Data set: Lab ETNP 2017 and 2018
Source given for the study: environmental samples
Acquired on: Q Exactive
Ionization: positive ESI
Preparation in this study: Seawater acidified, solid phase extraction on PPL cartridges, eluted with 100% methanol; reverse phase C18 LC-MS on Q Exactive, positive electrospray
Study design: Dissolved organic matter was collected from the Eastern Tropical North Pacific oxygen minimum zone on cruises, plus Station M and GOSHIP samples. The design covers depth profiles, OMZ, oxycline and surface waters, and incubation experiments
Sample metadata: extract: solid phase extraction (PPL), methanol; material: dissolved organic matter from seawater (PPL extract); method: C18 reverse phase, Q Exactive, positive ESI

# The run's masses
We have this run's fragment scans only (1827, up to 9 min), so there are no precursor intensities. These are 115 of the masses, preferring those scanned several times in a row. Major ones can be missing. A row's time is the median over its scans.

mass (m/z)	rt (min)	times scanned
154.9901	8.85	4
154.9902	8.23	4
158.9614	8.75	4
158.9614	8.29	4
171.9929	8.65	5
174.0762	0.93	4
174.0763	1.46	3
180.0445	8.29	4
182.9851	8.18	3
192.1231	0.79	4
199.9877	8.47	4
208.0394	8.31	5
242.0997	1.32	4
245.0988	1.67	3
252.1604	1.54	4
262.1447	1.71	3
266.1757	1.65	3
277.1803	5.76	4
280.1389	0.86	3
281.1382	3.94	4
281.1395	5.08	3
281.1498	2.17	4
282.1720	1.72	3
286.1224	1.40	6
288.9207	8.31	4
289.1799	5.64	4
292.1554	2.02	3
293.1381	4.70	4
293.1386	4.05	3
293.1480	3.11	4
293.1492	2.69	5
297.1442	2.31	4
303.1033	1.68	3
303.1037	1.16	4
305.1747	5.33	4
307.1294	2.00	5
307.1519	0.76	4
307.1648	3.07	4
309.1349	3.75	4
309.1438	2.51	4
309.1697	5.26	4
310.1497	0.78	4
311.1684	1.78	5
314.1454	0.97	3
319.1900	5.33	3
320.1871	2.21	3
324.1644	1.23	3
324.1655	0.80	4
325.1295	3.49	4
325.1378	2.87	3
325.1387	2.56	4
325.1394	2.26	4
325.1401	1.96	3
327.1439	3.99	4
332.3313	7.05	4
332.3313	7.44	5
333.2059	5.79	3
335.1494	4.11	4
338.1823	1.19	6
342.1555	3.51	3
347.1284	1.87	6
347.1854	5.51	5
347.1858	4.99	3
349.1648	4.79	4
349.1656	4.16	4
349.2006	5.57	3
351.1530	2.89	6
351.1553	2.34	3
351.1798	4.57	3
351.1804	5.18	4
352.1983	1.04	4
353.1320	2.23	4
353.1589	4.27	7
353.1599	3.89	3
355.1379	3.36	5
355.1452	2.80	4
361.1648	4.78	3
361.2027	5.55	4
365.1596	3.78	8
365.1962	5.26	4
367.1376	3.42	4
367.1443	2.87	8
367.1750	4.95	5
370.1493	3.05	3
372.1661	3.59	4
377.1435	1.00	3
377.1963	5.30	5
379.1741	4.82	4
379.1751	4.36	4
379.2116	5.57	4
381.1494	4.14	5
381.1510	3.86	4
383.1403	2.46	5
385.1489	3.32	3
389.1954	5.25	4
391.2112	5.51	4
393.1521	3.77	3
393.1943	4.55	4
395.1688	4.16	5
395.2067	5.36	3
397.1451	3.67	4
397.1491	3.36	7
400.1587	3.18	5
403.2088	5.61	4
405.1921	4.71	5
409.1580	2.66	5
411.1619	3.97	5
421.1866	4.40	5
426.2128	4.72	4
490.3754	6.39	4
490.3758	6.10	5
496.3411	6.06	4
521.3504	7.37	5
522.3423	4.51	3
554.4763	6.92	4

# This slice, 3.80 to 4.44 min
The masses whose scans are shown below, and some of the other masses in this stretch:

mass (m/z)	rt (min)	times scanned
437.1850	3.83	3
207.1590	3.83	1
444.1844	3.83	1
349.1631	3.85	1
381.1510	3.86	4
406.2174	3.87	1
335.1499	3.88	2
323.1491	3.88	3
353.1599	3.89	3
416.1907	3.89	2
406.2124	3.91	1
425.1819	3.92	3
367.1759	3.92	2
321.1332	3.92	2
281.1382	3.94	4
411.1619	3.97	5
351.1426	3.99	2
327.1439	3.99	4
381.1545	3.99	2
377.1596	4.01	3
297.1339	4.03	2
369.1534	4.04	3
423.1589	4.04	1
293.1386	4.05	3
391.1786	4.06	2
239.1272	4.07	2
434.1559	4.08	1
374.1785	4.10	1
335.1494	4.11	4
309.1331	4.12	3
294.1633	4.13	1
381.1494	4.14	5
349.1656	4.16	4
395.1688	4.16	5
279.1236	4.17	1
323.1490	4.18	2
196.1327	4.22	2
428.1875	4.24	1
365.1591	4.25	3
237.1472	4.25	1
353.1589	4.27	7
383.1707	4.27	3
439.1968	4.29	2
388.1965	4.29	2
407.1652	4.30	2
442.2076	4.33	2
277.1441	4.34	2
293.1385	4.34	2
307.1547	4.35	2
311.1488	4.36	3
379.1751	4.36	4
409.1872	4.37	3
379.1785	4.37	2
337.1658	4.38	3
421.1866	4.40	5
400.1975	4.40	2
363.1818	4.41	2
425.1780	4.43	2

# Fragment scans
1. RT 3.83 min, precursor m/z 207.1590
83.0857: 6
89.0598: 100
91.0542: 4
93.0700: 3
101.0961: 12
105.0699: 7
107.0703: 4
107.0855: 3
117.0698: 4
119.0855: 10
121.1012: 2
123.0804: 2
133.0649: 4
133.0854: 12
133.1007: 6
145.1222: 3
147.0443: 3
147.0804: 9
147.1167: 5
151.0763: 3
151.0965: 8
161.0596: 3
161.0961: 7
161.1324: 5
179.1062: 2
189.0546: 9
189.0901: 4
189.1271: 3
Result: [M+H]+ of C10H22O4; probably Triethylene glycol monobutyl ether, CCCCOCCOCCOCCO or a near isomer. Confidence 0.73.
Ranked candidates for C10H22O4 [M+H]+: Triethylene glycol monobutyl ether, CCCCOCCOCCOCCO 27%; none of these 73%
Annotated peaks: 151.0965 C6H15O4+ (C4H8 lost); 119.0855 C9H11+; 105.0699 C8H9+; 101.0961 C6H13O+; 89.0598 C4H9O2+; 83.0857 C6H11+

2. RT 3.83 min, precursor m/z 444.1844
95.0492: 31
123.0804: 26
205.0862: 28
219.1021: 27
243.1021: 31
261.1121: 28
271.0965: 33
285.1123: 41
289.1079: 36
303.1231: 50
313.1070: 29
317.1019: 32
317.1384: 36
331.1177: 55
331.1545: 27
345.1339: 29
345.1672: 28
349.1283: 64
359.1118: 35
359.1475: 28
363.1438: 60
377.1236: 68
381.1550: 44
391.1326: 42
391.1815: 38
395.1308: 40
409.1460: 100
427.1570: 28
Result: Likely formula C20H26O10 ([M+NH4]+, ion C20H30NO10+). Confidence 0.95.
Annotated peaks: 381.1550 C19H25O8+ (CH5NO2 lost); 377.1236 C19H21O8+; 363.1438 C19H23O7+; 359.1118 C19H19O7+; 349.1283 C18H21O7+; 345.1339 C19H21O6+; 331.1545 C19H23O5+; 331.1177 C18H19O6+; 317.1384 C18H21O5+; 317.1019 C17H17O6+; 313.1070 C18H17O5+; 303.1231 C17H19O5+; 285.1123 C17H17O4+; 261.1121 C15H17O4+; 243.1021 C15H15O3+; 219.1021 C13H15O3+; 205.0862 C12H13O3+; 123.0804 C8H11O+; 95.0492 C6H7O+

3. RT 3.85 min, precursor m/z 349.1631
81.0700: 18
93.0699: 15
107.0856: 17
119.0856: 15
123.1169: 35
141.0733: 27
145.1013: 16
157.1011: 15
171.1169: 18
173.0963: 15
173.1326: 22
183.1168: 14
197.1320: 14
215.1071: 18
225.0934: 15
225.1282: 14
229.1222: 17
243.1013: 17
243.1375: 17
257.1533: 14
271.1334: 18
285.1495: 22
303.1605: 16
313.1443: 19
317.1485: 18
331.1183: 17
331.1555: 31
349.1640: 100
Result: Likely formula C19H24O6 ([M+H]+, ion C19H25O6+). Confidence 0.84.
Annotated peaks: 349.1640 C19H25O6+ precursor; 331.1555 C19H23O5+ (H2O lost); 313.1443 C19H21O4+ (2 H2O lost); 303.1605 C18H23O4+ (CH2O2 lost); 285.1495 C18H21O3+ (CH2O2 + H2O lost); 271.1334 C17H19O3+ (C2H6O3 lost); 257.1533 C17H21O2+ (C2H4O4 lost); 243.1375 C16H19O2+; 243.1013 C15H15O3+; 229.1222 C15H17O2+; 225.1282 C16H17O+; 215.1071 C14H15O2+; 197.1320 C15H17+; 183.1168 C14H15+; 173.1326 C13H17+; 173.0963 C12H13O+; 171.1169 C13H15+; 157.1011 C12H13+; 123.1169 C9H15+; 119.0856 C9H11+; 107.0856 C8H11+; 93.0699 C7H9+; 81.0700 C6H9+

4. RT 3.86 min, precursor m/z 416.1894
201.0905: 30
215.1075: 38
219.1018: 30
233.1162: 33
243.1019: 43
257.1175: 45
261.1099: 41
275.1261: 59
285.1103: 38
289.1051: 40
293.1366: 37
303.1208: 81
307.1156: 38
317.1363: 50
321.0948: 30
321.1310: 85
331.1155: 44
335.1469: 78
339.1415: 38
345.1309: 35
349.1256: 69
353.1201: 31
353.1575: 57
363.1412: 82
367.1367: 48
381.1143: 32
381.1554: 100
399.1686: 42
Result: No annotation.

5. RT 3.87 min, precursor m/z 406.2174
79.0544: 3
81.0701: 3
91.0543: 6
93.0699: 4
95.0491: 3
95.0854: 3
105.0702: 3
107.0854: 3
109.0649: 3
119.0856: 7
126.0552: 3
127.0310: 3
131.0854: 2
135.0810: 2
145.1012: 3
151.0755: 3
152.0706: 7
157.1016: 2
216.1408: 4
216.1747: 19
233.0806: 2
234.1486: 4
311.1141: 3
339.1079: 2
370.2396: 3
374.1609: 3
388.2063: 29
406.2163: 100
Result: Losses from the precursor: H2O to 388.2063. By mass alone: 157.1016 C12H13+, 152.0706 C8H10NO2+, 135.0810 C9H11O+, 131.0854 C10H11+, 126.0552 C6H8NO2+, 119.0856 C9H11+, 109.0649 C7H9O+, 107.0854 C8H11+, 105.0702 C8H9+, 95.0854 C7H11+, 95.0491 C6H7O+, 93.0699 C7H9+, 91.0543 C7H7+, 81.0701 C6H9+, 79.0544 C6H7+. Often a marker: 91.0543 (benzyl or tropylium); isomers are possible. Formula candidates: C17H32N3O8+ 0.17; C19H37NO4PS+ 0.12.

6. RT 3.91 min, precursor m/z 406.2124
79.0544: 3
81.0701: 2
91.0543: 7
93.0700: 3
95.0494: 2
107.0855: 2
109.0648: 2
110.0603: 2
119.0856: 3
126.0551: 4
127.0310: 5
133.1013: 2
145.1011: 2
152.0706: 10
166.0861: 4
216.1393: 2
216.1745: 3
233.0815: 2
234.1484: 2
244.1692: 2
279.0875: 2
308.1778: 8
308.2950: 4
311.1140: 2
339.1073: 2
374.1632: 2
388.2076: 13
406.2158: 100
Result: Tentative composition C23H33ClNO3+. Confidence 0.82.
Annotated peaks: 406.2158 C23H33ClNO3+ precursor; 374.1632 C22H27ClO3+•; 308.1778 C18H27ClNO+ (C5H6O2 lost); 244.1692 C16H22NO+; 234.1484 C14H20NO2+; 216.1745 C15H22N+; 216.1393 C14H18NO+; 166.0861 C9H12NO2+; 152.0706 C8H10NO2+; 127.0310 C7H8Cl+; 126.0551 C6H8NO2+; 119.0856 C9H11+; 110.0603 C6H8NO+; 109.0648 C7H9O+; 107.0855 C8H11+; 95.0494 C6H7O+; 93.0700 C7H9+; 91.0543 C7H7+; 81.0701 C6H9+; 79.0544 C6H7+

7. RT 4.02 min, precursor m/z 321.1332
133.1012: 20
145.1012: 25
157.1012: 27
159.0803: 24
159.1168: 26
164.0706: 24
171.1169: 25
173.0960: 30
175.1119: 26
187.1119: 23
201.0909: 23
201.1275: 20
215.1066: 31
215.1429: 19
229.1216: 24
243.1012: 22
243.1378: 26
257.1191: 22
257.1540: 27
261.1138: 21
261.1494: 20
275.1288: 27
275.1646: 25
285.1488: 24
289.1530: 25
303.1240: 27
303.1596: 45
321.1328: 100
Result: Likely formula C17H20O6 ([M+H]+, ion C17H21O6+). Confidence 0.76.
Annotated peaks: 321.1328 C17H21O6+ precursor; 303.1240 C17H19O5+ (H2O lost); 275.1288 C16H19O4+ (CH2O2 lost); 243.1378 C16H19O2+ (CH2O4 lost); 243.1012 C15H15O3+ (C2H6O3 lost); 229.1216 C15H17O2+ (C2H4O4 lost); 215.1429 C15H19O+; 215.1066 C14H15O2+; 201.1275 C14H17O+; 201.0909 C13H13O2+; 187.1119 C13H15O+; 175.1119 C12H15O+; 173.0960 C12H13O+; 171.1169 C13H15+; 159.1168 C12H15+; 159.0803 C11H11O+; 157.1012 C12H13+

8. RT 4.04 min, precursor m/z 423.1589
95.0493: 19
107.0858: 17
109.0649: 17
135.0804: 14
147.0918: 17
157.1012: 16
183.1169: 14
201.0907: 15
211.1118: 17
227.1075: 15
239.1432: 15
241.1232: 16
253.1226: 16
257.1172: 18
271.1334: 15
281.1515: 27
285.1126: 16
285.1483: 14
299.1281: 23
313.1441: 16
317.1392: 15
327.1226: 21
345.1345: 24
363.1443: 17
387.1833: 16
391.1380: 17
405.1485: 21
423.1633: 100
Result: Likely calcium adduct ion: CaC16H33NO7S+. A better scan would help confirm this. Confidence 0.74.

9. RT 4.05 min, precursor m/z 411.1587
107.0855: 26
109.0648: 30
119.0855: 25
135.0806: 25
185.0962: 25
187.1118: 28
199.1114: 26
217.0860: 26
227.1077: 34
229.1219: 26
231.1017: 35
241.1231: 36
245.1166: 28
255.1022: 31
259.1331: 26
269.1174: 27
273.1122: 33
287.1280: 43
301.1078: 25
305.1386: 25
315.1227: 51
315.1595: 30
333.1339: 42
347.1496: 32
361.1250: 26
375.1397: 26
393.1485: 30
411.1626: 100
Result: Likely calcium adduct ion: CaC15H33NO7S+. Confidence 0.72.

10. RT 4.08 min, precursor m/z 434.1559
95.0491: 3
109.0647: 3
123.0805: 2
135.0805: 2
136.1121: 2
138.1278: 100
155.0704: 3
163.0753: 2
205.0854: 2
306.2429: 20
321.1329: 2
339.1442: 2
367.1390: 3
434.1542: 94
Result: By mass alone: 138.1278 C9H16N+. Formula candidates: C20H24N3O8+ 0.58. Top candidate: [M+H]+ of C20H23N3O8.

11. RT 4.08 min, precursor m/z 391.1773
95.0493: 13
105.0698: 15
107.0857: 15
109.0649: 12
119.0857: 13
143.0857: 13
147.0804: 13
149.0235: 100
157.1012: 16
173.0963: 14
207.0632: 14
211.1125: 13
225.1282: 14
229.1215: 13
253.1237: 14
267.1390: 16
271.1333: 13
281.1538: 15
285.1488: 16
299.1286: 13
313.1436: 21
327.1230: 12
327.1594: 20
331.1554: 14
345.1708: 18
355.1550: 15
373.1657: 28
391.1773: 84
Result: Likely formula C21H26O7 ([M+H]+, ion C21H27O7+). Confidence 0.75.
Annotated peaks: 391.1773 C21H27O7+ precursor; 373.1657 C21H25O6+ (H2O lost); 355.1550 C21H23O5+ (2 H2O lost); 345.1708 C20H25O5+ (CH2O2 lost); 331.1554 C19H23O5+ (C2H4O2 lost); 327.1594 C20H23O4+ (CH2O2 + H2O lost); 327.1230 C19H19O5+; 313.1436 C19H21O4+ (C2H6O3 lost); 299.1286 C18H19O4+ (C3H8O3 lost); 285.1488 C18H21O3+; 281.1538 C19H21O2+; 271.1333 C17H19O3+; 267.1390 C18H19O2+; 229.1215 C15H17O2+; 225.1282 C16H17O+; 211.1125 C15H15O+; 173.0963 C12H13O+; 157.1012 C12H13+; 149.0235 C8H5O3+; 147.0804 C10H11O+; 143.0857 C11H11+; 119.0857 C9H11+; 109.0649 C7H9O+; 107.0857 C8H11+; 105.0698 C8H9+; 95.0493 C6H7O+

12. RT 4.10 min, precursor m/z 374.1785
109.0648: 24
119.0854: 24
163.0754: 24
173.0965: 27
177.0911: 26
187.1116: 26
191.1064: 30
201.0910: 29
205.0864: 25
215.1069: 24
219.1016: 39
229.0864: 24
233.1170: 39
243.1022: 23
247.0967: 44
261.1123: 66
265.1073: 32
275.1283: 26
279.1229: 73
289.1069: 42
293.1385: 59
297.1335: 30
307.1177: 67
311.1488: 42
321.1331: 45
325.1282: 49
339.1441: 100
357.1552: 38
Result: By mass alone: 119.0854 C9H11+, 109.0648 C7H9O+.

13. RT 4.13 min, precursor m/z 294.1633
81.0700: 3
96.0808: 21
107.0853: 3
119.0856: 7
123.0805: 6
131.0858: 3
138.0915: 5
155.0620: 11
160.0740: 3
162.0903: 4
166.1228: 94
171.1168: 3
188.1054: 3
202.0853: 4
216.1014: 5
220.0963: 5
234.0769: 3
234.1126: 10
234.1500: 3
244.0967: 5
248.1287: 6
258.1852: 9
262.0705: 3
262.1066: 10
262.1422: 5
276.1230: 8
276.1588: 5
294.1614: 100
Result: By mass alone: 166.1228 C10H16NO+, 138.0915 C8H12NO+, 123.0805 C8H11O+, 119.0856 C9H11+, 96.0808 C6H10N+.

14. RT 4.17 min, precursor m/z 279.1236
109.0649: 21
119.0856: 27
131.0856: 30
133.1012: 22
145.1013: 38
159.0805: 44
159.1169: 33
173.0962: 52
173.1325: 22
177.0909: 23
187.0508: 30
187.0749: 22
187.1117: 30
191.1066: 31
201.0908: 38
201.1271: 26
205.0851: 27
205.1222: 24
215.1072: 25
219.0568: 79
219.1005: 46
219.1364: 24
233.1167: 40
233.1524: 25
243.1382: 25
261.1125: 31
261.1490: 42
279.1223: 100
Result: Composition C15H19O5+; not identified further. Confidence 1.00.
Annotated peaks: 279.1223 C15H19O5+ precursor; 261.1125 C15H17O4+ (H2O lost); 233.1167 C14H17O3+ (CH2O2 lost); 215.1072 C14H15O2+ (CH2O2 + H2O lost); 205.1222 C13H17O2+ (C2H2O3 lost); 205.0851 C12H13O3+ (C3H6O2 lost); 201.1271 C14H17O+ (CH2O4 lost); 201.0908 C13H13O2+ (C2H6O3 lost); 191.1066 C12H15O2+ (C3H4O3 lost); 187.1117 C13H15O+ (C2H4O4 lost); 187.0749 C12H11O2+ (C3H8O3 lost); 177.0909 C11H13O2+; 173.1325 C13H17+; 173.0962 C12H13O+; 159.1169 C12H15+; 159.0805 C11H11O+; 131.0856 C10H11+; 119.0856 C9H11+; 109.0649 C7H9O+

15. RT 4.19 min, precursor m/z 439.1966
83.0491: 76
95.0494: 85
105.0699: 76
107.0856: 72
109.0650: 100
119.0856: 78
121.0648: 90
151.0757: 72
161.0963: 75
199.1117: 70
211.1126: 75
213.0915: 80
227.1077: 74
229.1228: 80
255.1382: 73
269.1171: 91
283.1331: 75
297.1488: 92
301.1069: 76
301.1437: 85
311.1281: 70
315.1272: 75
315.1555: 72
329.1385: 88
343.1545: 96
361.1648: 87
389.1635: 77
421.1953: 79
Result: Tentative composition C22H31O9+. Confidence 0.57.
Annotated peaks: 361.1648 C20H25O6+ (C2H6O3 lost); 343.1545 C20H23O5+; 329.1385 C19H21O5+; 311.1281 C19H19O4+; 301.1437 C18H21O4+; 297.1488 C19H21O3+; 255.1382 C17H19O2+; 229.1228 C15H17O2+; 227.1077 C15H15O2+; 213.0915 C14H13O2+; 211.1126 C15H15O+; 199.1117 C14H15O+; 161.0963 C11H13O+; 151.0757 C9H11O2+; 121.0648 C8H9O+; 119.0856 C9H11+; 109.0650 C7H9O+; 107.0856 C8H11+; 105.0699 C8H9+; 95.0494 C6H7O+; 83.0491 C5H7O+

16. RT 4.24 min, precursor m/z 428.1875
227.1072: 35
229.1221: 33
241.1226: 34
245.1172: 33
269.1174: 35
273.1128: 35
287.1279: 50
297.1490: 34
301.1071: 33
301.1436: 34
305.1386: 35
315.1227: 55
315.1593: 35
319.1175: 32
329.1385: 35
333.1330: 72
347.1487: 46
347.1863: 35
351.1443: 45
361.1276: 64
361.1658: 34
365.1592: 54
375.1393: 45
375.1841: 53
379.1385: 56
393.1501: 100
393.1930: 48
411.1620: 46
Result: Likely metal adduct ion. Confidence 0.55.

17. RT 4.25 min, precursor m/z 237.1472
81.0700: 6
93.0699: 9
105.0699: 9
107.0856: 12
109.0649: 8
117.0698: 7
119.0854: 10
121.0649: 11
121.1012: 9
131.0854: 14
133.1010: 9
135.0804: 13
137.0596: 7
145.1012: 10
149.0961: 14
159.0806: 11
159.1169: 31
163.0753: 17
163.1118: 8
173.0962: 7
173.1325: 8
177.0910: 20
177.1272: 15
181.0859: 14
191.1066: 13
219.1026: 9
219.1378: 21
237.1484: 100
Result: Likely formula C14H20O3 ([M+H]+, ion C14H21O3+). Confidence 0.88.
Annotated peaks: 237.1484 C14H21O3+ precursor; 219.1378 C14H19O2+ (H2O lost); 191.1066 C12H15O2+ (C2H6O lost); 181.0859 C10H13O3+ (C4H8 lost); 177.1272 C12H17O+ (C2H4O2 lost); 177.0910 C11H13O2+ (C3H8O lost); 173.1325 C13H17+ (CH2O2 + H2O lost); 173.0962 C12H13O+; 163.1118 C11H15O+ (C3H6O2 lost); 163.0753 C10H11O2+ (C4H10O lost); 159.1169 C12H15+ (C2H6O3 lost); 159.0806 C11H11O+; 149.0961 C10H13O+ (C4H8O2 lost); 137.0596 C8H9O2+; 135.0804 C9H11O+; 131.0854 C10H11+; 121.1012 C9H13+; 121.0649 C8H9O+; 119.0854 C9H11+; 117.0698 C9H9+; 109.0649 C7H9O+; 107.0856 C8H11+; 105.0699 C8H9+; 93.0699 C7H9+; 81.0700 C6H9+

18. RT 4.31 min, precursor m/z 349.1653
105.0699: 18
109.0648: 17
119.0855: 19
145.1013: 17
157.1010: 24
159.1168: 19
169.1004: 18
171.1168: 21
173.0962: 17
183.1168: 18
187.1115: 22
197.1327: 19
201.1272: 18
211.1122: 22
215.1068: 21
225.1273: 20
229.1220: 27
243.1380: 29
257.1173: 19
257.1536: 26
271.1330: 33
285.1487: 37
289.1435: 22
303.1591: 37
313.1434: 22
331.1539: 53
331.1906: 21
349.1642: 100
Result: Composition C19H25O6+; not identified further. Confidence 1.00.
Annotated peaks: 349.1642 C19H25O6+ precursor; 331.1539 C19H23O5+ (H2O lost); 313.1434 C19H21O4+ (2 H2O lost); 303.1591 C18H23O4+ (CH2O2 lost); 289.1435 C17H21O4+ (C2H4O2 lost); 285.1487 C18H21O3+ (CH2O2 + H2O lost); 271.1330 C17H19O3+ (C2H6O3 lost); 257.1536 C17H21O2+ (C2H4O4 lost); 257.1173 C16H17O3+ (C3H8O3 lost); 243.1380 C16H19O2+; 229.1220 C15H17O2+; 225.1273 C16H17O+; 215.1068 C14H15O2+; 211.1122 C15H15O+; 201.1272 C14H17O+; 197.1327 C15H17+; 187.1115 C13H15O+; 183.1168 C14H15+; 173.0962 C12H13O+; 171.1168 C13H15+; 169.1004 C13H13+; 159.1168 C12H15+; 157.1010 C12H13+; 119.0855 C9H11+; 109.0648 C7H9O+; 105.0699 C8H9+

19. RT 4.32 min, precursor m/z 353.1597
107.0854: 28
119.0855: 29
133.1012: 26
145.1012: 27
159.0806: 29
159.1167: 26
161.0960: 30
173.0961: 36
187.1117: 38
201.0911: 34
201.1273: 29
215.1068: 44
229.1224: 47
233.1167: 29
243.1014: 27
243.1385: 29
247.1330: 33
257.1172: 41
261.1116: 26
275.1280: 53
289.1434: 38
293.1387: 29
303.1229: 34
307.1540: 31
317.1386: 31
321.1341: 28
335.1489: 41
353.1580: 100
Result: Likely formula C18H24O7 ([M+H]+, ion C18H25O7+). Confidence 0.94.
Annotated peaks: 353.1580 C18H25O7+ precursor; 335.1489 C18H23O6+ (H2O lost); 321.1341 C17H21O6+ (CH4O lost); 317.1386 C18H21O5+ (2 H2O lost); 307.1540 C17H23O5+ (CH2O2 lost); 303.1229 C17H19O5+; 293.1387 C16H21O5+ (C2H4O2 lost); 289.1434 C17H21O4+ (CH2O2 + H2O lost); 275.1280 C16H19O4+ (C2H6O3 lost); 261.1116 C15H17O4+ (C3H8O3 lost); 257.1172 C16H17O3+; 247.1330 C15H19O3+; 243.1385 C16H19O2+; 243.1014 C15H15O3+; 233.1167 C14H17O3+; 229.1224 C15H17O2+; 215.1068 C14H15O2+; 201.1273 C14H17O+; 201.0911 C13H13O2+; 187.1117 C13H15O+; 173.0961 C12H13O+; 161.0960 C11H13O+; 159.1167 C12H15+; 159.0806 C11H11O+; 119.0855 C9H11+; 107.0854 C8H11+

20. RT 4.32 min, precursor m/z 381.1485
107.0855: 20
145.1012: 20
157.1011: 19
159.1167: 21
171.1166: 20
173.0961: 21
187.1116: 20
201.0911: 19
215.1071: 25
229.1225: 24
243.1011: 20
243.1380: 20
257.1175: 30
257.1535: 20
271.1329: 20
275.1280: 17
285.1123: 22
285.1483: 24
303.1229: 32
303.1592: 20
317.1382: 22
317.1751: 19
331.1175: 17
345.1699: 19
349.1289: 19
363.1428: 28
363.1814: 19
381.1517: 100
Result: Likely calcium adduct ion: CaC14H31NO6S+. Confidence 0.60.

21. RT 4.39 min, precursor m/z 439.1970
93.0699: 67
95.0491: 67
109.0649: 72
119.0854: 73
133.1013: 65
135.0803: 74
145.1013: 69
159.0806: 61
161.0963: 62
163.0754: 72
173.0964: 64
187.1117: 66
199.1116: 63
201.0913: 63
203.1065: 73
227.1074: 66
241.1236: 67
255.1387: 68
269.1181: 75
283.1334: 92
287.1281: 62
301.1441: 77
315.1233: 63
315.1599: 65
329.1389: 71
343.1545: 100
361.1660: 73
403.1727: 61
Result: Composition C22H31O9+; not identified further. Another ion of the same compound would help confirm this. Confidence 0.94.
Annotated peaks: 361.1660 C20H25O6+ (C2H6O3 lost); 343.1545 C20H23O5+; 329.1389 C19H21O5+; 315.1599 C19H23O4+; 301.1441 C18H21O4+; 287.1281 C17H19O4+; 255.1387 C17H19O2+; 227.1074 C15H15O2+; 203.1065 C13H15O2+; 201.0913 C13H13O2+; 199.1116 C14H15O+; 187.1117 C13H15O+; 173.0964 C12H13O+; 163.0754 C10H11O2+; 161.0963 C11H13O+; 159.0806 C11H11O+; 135.0803 C9H11O+; 119.0854 C9H11+; 109.0649 C7H9O+; 95.0491 C6H7O+; 93.0699 C7H9+

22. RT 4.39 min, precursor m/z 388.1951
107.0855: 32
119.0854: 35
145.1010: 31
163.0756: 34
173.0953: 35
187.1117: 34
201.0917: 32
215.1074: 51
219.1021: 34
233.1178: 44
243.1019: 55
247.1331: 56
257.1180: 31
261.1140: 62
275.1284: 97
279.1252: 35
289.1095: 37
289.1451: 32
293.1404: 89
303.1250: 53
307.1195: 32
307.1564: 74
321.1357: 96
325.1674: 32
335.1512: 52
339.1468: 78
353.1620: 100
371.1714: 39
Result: By mass alone: 119.0854 C9H11+, 107.0855 C8H11+.

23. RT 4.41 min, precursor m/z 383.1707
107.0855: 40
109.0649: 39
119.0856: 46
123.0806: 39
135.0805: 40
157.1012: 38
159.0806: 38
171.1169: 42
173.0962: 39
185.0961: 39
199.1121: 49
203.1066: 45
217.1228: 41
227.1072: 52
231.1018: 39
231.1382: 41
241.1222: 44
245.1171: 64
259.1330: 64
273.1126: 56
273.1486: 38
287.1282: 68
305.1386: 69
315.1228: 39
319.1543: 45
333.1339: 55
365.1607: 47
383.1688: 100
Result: Likely formula C19H26O8 ([M+H]+, ion C19H27O8+). Confidence 0.95.
Annotated peaks: 383.1688 C19H27O8+ precursor; 365.1607 C19H25O7+ (H2O lost); 333.1339 C18H21O6+; 319.1543 C18H23O5+ (CH2O2 + H2O lost); 315.1228 C18H19O5+; 305.1386 C17H21O5+ (C2H6O3 lost); 287.1282 C17H19O4+; 273.1486 C17H21O3+; 273.1126 C16H17O4+; 259.1330 C16H19O3+; 245.1171 C15H17O3+; 241.1222 C16H17O2+; 231.1382 C15H19O2+; 231.1018 C14H15O3+; 217.1228 C14H17O2+; 203.1066 C13H15O2+; 199.1121 C14H15O+; 185.0961 C13H13O+; 173.0962 C12H13O+; 171.1169 C13H15+; 159.0806 C11H11O+; 157.1012 C12H13+; 135.0805 C9H11O+; 123.0806 C8H11O+; 119.0856 C9H11+; 109.0649 C7H9O+; 107.0855 C8H11+

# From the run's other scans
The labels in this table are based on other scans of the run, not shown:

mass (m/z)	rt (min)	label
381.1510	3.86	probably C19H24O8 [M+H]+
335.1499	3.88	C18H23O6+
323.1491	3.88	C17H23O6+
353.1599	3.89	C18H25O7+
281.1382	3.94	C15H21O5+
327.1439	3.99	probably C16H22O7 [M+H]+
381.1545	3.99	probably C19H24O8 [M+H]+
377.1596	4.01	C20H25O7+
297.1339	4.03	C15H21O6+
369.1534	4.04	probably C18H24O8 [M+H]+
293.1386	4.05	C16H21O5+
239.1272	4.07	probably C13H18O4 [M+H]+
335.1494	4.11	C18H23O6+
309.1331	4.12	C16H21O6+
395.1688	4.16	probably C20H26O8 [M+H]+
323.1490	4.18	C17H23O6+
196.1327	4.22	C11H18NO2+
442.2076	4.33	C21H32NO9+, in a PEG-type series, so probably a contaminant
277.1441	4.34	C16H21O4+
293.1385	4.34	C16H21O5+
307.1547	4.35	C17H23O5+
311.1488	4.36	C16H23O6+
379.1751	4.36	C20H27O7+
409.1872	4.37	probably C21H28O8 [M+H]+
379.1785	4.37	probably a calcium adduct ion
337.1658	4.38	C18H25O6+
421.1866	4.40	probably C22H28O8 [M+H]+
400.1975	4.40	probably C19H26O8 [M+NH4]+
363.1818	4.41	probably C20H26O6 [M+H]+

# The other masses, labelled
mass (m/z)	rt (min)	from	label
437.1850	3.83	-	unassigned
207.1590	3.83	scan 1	likely Triethylene glycol monobutyl ether or an isomer, C10H22O4 [M+H]+, usually a lab contaminant
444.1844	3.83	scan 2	probably C20H26O10 [M+NH4]+
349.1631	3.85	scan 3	probably C19H24O6 [M+H]+
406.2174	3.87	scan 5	unassigned
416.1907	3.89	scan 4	unassigned
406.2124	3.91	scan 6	tentatively C23H33ClNO3+
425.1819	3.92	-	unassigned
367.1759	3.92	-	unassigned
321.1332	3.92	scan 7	probably C17H20O6 [M+H]+
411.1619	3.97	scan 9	probably a calcium adduct ion
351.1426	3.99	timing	probably [M+H-H2O]+ of the molecule that gives 369.1534 (C18H24O8)
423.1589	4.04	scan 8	probably a calcium adduct ion
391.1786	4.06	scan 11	probably C21H26O7 [M+H]+
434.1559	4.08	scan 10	unassigned
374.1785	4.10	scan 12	unassigned
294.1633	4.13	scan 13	unassigned
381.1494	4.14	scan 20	probably a calcium adduct ion
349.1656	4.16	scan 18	C19H25O6+
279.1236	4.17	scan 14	C15H19O5+
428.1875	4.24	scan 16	probably a metal adduct ion
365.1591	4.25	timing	probably [M+H-H2O]+ of the molecule that gives 383.1707 (C19H26O8)
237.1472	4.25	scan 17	probably C14H20O3 [M+H]+
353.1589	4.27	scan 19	probably C18H24O7 [M+H]+
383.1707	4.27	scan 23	probably C19H26O8 [M+H]+
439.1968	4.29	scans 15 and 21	tentatively C22H31O9+
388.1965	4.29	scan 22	unassigned
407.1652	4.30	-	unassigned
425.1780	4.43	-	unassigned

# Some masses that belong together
- At 4.04 min, 2 masses probably come from one molecule, C18H24O8: 369.1534 [M+H]+ and 351.1426 [M+H-H2O]+.
- At 4.27 min, 2 masses probably come from one molecule, C19H26O8: 383.1707 [M+H]+ and 365.1591 [M+H-H2O]+.